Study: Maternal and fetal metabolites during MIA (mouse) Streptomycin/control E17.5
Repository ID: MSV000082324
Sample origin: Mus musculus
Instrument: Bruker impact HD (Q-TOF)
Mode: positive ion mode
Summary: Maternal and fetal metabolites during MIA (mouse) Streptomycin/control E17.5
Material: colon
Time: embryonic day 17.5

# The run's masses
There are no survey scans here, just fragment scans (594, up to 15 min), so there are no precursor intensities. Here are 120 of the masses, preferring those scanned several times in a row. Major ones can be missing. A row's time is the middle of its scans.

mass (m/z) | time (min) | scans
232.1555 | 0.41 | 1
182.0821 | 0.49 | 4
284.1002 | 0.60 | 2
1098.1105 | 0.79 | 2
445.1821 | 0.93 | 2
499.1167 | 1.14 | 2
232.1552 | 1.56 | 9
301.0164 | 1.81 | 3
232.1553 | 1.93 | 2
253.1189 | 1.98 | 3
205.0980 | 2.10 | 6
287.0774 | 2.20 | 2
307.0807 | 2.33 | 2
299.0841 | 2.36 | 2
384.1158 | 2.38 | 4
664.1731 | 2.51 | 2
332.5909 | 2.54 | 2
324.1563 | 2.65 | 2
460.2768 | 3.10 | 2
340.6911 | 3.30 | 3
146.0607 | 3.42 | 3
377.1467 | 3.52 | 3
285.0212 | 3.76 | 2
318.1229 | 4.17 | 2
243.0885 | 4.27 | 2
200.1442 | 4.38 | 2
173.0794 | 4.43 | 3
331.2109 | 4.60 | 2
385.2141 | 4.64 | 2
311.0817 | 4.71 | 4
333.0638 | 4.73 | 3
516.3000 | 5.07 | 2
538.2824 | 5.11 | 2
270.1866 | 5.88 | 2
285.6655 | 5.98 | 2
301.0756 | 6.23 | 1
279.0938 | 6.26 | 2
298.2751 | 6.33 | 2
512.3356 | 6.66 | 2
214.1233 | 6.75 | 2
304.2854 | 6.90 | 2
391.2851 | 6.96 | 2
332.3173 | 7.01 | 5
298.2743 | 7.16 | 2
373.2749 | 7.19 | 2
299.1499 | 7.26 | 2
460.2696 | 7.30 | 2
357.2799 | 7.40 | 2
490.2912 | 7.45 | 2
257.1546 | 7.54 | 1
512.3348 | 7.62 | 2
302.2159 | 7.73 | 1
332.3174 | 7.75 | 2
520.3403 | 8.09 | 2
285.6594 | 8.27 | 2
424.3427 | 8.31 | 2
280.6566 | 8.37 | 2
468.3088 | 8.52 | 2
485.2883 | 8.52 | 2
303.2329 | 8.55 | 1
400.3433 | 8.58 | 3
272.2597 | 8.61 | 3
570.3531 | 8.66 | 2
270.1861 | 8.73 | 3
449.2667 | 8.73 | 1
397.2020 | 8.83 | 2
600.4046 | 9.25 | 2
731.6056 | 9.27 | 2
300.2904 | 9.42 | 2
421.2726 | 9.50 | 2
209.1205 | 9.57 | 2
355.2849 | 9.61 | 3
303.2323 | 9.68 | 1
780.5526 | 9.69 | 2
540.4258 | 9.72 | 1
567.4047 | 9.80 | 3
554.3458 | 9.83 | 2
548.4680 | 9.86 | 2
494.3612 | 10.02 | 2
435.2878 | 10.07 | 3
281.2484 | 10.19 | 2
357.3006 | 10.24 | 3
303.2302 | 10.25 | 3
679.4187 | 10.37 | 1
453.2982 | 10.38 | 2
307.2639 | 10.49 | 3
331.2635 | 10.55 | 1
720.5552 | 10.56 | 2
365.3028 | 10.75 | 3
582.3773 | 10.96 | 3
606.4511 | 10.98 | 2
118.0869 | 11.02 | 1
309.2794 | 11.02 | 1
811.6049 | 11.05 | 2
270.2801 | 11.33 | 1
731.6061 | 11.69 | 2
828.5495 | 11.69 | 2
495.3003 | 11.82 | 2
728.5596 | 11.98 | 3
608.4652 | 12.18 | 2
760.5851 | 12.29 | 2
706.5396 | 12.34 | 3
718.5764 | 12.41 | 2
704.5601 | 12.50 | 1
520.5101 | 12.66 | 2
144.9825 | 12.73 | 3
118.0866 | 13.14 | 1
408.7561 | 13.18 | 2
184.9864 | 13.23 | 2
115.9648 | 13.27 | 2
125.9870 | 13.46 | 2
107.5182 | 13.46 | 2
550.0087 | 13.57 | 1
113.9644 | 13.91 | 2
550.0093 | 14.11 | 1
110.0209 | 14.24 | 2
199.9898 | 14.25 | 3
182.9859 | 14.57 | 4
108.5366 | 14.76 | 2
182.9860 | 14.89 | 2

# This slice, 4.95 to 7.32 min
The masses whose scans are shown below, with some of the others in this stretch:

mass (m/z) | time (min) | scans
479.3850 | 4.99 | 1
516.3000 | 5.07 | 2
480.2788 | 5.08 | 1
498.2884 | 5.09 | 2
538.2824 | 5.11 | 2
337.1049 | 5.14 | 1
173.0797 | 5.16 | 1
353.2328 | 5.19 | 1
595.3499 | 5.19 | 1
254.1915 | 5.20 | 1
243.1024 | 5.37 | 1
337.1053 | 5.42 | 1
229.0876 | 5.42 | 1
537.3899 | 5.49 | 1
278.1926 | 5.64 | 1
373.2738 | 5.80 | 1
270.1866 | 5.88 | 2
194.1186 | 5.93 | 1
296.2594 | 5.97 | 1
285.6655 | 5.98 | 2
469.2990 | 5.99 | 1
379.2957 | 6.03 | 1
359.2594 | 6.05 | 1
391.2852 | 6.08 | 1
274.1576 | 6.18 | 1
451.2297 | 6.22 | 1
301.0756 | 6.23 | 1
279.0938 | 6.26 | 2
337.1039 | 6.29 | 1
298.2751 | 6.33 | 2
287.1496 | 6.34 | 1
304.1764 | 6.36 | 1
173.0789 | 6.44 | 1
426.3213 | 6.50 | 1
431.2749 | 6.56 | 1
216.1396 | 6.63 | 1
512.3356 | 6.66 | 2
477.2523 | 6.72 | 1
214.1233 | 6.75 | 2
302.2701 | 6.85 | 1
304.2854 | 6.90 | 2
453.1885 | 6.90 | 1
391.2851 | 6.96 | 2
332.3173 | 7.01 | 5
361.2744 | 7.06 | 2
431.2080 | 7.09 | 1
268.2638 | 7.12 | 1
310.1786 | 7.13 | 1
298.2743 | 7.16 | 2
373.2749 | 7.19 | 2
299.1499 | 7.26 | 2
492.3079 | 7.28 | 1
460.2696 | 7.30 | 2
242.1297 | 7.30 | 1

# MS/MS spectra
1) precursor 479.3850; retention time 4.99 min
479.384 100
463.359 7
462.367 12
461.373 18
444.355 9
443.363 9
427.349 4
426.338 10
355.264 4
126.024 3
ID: Best ion formula, uncertain: C28H51N2O4+.

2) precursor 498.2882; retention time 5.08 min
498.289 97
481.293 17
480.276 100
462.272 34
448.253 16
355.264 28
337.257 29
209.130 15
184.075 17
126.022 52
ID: Ion C26H44NO6S+, likely [M+H]+ of C26H43NO6S; structure open.

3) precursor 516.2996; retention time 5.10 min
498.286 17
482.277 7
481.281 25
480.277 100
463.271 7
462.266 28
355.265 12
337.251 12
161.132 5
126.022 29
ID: Composition C26H46NO7S+; not identified further. A better scan would help confirm this.

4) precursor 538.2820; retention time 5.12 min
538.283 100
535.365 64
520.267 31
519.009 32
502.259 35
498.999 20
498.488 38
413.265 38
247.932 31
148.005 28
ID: Composition C26H45NNaO7S+; not identified further.

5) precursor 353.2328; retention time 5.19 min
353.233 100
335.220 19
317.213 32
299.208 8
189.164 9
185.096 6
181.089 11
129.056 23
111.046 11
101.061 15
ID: Composition C20H33O5+; not identified further. A better scan would help confirm this.

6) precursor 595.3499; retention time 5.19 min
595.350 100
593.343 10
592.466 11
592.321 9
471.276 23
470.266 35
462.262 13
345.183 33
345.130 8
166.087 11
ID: Ion C33H47N4O6+, likely [M+H]+ of C33H46N4O6; structure open.
Annotated peaks:
  166.087: C9H12NO2+
  345.183: C19H25N2O4+
  462.262: C24H36N3O6+
  470.266: C26H36N3O5+
  471.276: C28H39O6+

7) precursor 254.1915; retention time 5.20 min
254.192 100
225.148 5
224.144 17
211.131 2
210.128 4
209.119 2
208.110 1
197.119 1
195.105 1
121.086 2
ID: Best ion formula, uncertain: C18H24N+.
Annotated peaks:
  210.128: C15H16N+
  224.144: C16H18N+
  254.192: precursor

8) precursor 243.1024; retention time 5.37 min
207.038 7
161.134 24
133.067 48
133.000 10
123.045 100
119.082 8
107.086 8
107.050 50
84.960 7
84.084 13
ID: Low-mass fragments fit 123.045 C7H7O2+, 119.082 C4H11N2O2+, 107.086 C8H11+, 107.050 C7H7O+.

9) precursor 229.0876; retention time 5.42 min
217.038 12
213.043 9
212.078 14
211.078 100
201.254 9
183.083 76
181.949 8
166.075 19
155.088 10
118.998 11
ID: Composition C14H13O3+; not identified further. A better scan would help confirm this.

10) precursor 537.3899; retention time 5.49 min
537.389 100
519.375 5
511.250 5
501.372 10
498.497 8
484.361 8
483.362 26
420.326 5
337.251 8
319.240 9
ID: Ion C30H53N2O6+, likely [M+H]+ of C30H52N2O6; structure open.

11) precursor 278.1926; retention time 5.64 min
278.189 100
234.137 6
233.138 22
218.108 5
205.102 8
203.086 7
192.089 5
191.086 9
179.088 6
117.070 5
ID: Low-mass fragments fit 117.070 C9H9+.

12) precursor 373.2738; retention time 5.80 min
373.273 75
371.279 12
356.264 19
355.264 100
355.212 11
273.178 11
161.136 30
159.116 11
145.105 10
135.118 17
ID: Composition C24H37O3+; not identified further.

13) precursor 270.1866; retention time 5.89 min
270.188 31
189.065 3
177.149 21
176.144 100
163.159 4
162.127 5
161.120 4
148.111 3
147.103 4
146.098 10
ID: Formula candidates: C18H24NO+ 0.32.

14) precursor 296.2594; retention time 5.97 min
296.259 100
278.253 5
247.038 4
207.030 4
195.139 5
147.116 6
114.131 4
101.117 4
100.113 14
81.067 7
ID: Best ion formula, uncertain: C18H34NO2+.

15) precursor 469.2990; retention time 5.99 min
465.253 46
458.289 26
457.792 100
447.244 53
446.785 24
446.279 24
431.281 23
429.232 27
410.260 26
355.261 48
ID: Unknown.

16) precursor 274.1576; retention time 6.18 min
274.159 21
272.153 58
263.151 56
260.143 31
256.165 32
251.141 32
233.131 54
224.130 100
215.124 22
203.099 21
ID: No confident match or formula.

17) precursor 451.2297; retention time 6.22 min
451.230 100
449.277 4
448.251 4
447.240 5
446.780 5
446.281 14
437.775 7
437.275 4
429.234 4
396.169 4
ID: Not annotated.

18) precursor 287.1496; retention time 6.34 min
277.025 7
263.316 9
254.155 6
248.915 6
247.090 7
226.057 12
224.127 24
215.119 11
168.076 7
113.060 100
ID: Best ion formula, uncertain: C14H23O6+. Another ion of the same compound would help confirm this.
Annotated peaks:
  113.060: C6H9O2+

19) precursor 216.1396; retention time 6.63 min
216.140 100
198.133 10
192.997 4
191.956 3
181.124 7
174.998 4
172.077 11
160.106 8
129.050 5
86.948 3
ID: Best ion formula, uncertain: C14H18NO+. A better scan would help confirm this.

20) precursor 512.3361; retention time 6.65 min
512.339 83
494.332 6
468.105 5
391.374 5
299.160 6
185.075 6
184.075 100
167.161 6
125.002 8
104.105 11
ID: Ion C24H51NO8P+, likely [M+H]+ of C24H50NO8P; structure open. Likely class: Glycerophospholipids.
Annotated peaks:
  184.075: C5H15NO4P+
  512.339: precursor

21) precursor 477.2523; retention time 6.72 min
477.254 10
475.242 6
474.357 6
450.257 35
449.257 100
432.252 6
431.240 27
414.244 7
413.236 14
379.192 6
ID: Losses from the precursor: CO to 449.257, CH2O2 + H2O to 413.236.

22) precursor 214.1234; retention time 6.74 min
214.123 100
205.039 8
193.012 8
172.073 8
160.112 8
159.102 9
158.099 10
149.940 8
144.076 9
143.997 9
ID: Best ion formula, uncertain: C14H16NO+.

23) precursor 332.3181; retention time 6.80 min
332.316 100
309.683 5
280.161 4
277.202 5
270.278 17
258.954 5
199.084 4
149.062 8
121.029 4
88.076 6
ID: Best ion formula, uncertain: C19H42NO3+. A better scan would help confirm this.

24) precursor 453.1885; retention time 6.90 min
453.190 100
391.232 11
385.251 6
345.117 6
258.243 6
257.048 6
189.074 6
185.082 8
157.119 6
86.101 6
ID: Composition C24H30NaO7+; not identified further. Another ion of the same compound would help confirm this.

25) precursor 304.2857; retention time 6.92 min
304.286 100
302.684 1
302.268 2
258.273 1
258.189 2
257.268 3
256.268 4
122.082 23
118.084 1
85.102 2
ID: Best ion formula, uncertain: C17H38NO3+.
Annotated peaks:
  85.102: C6H13+
  122.082: C4H12NO3+
  304.286: precursor

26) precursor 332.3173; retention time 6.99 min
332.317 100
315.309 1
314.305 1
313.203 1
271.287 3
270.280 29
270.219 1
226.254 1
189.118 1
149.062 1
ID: Composition C19H42NO3+; not identified further. A better scan would help confirm this.
Annotated peaks:
  226.254: C15H32N+
  270.280: C17H36NO+
  314.305: C19H40NO2+
  332.317: precursor

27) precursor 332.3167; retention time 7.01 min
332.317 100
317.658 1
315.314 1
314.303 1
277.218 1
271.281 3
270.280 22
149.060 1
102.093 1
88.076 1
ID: Composition C19H42NO3+; not identified further. A better scan would help confirm this.
Annotated peaks:
  88.076: C4H10NO+
  270.280: C17H36NO+
  332.317: precursor

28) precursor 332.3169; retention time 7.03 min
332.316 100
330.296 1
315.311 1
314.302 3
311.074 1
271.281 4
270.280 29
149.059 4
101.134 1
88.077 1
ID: Composition C19H42NO3+; not identified further. A better scan would help confirm this.
Annotated peaks:
  88.077: C4H10NO+
  101.134: C7H17+
  270.280: C17H36NO+
  332.316: precursor

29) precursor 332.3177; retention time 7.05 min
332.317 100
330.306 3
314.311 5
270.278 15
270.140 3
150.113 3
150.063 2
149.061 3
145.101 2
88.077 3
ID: Best ion formula, uncertain: C19H42NO3+. A better scan would help confirm this.

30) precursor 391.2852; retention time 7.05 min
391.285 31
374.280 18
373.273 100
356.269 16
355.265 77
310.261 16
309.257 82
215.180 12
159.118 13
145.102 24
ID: Composition C24H39O4+; not identified further.
Annotated peaks:
  145.102: C11H13+
  159.118: C12H15+
  215.180: C16H23+
  309.257: C23H33+
  355.265: C24H35O2+
  391.285: precursor

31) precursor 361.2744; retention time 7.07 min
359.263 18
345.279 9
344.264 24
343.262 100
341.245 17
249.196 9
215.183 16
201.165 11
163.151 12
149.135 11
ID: Composition C23H37O3+; not identified further.

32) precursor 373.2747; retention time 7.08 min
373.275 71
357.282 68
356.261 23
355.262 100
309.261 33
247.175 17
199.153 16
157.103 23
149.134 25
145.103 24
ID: Composition C24H37O3+; not identified further.

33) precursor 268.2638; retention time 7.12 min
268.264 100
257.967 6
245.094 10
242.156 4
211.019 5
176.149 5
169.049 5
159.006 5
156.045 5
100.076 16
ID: Best ion formula, uncertain: C17H34NO+.

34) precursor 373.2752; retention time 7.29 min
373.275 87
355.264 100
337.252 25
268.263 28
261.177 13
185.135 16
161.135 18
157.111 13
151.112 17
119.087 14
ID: Composition C24H37O3+; not identified further.

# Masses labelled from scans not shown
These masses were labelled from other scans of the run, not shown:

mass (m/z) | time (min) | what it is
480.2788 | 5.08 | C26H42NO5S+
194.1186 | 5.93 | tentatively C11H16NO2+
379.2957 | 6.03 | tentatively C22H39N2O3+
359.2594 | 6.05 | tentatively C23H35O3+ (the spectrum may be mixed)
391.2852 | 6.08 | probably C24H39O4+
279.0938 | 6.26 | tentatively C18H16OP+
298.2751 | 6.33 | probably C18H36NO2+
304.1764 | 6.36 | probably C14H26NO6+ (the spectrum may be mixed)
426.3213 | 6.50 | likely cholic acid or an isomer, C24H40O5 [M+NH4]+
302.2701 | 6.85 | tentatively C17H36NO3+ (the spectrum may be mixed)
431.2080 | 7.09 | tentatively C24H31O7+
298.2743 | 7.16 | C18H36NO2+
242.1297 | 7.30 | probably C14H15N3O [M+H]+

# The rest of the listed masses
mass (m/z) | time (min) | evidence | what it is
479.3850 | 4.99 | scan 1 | tentatively C28H51N2O4+
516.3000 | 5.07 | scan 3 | probably C26H46NO7S+
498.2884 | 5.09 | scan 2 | probably C26H43NO6S [M+H]+
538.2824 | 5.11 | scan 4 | probably C26H45NNaO7S+
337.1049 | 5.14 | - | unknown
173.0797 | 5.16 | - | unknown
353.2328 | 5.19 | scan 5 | probably C20H33O5+
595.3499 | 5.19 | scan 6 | probably C33H46N4O6 [M+H]+
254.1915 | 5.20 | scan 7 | tentatively C18H24N+
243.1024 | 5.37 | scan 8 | unknown
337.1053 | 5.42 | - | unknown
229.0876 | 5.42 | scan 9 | probably C14H13O3+
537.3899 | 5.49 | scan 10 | probably C30H52N2O6 [M+H]+
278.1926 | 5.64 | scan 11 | unknown
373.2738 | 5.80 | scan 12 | probably C24H37O3+
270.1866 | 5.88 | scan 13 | unknown
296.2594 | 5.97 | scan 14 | tentatively C18H34NO2+
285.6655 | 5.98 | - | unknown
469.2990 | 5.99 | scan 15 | unknown
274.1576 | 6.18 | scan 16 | unknown
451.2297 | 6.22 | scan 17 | unknown
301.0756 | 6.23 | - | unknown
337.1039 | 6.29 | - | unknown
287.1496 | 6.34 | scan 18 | tentatively C14H23O6+
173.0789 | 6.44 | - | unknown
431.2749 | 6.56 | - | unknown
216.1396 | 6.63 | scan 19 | tentatively C14H18NO+
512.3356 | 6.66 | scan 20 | probably C24H50NO8P [M+H]+
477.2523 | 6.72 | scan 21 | unknown
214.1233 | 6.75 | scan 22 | tentatively C14H16NO+
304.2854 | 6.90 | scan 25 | tentatively C17H38NO3+
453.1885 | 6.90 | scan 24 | probably C24H30NaO7+
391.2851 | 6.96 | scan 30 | C24H39O4+
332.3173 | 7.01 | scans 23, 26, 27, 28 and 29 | tentatively C19H42NO3+
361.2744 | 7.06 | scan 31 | probably C23H37O3+
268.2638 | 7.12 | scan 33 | tentatively C17H34NO+
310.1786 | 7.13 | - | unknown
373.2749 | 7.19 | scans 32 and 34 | probably C24H37O3+
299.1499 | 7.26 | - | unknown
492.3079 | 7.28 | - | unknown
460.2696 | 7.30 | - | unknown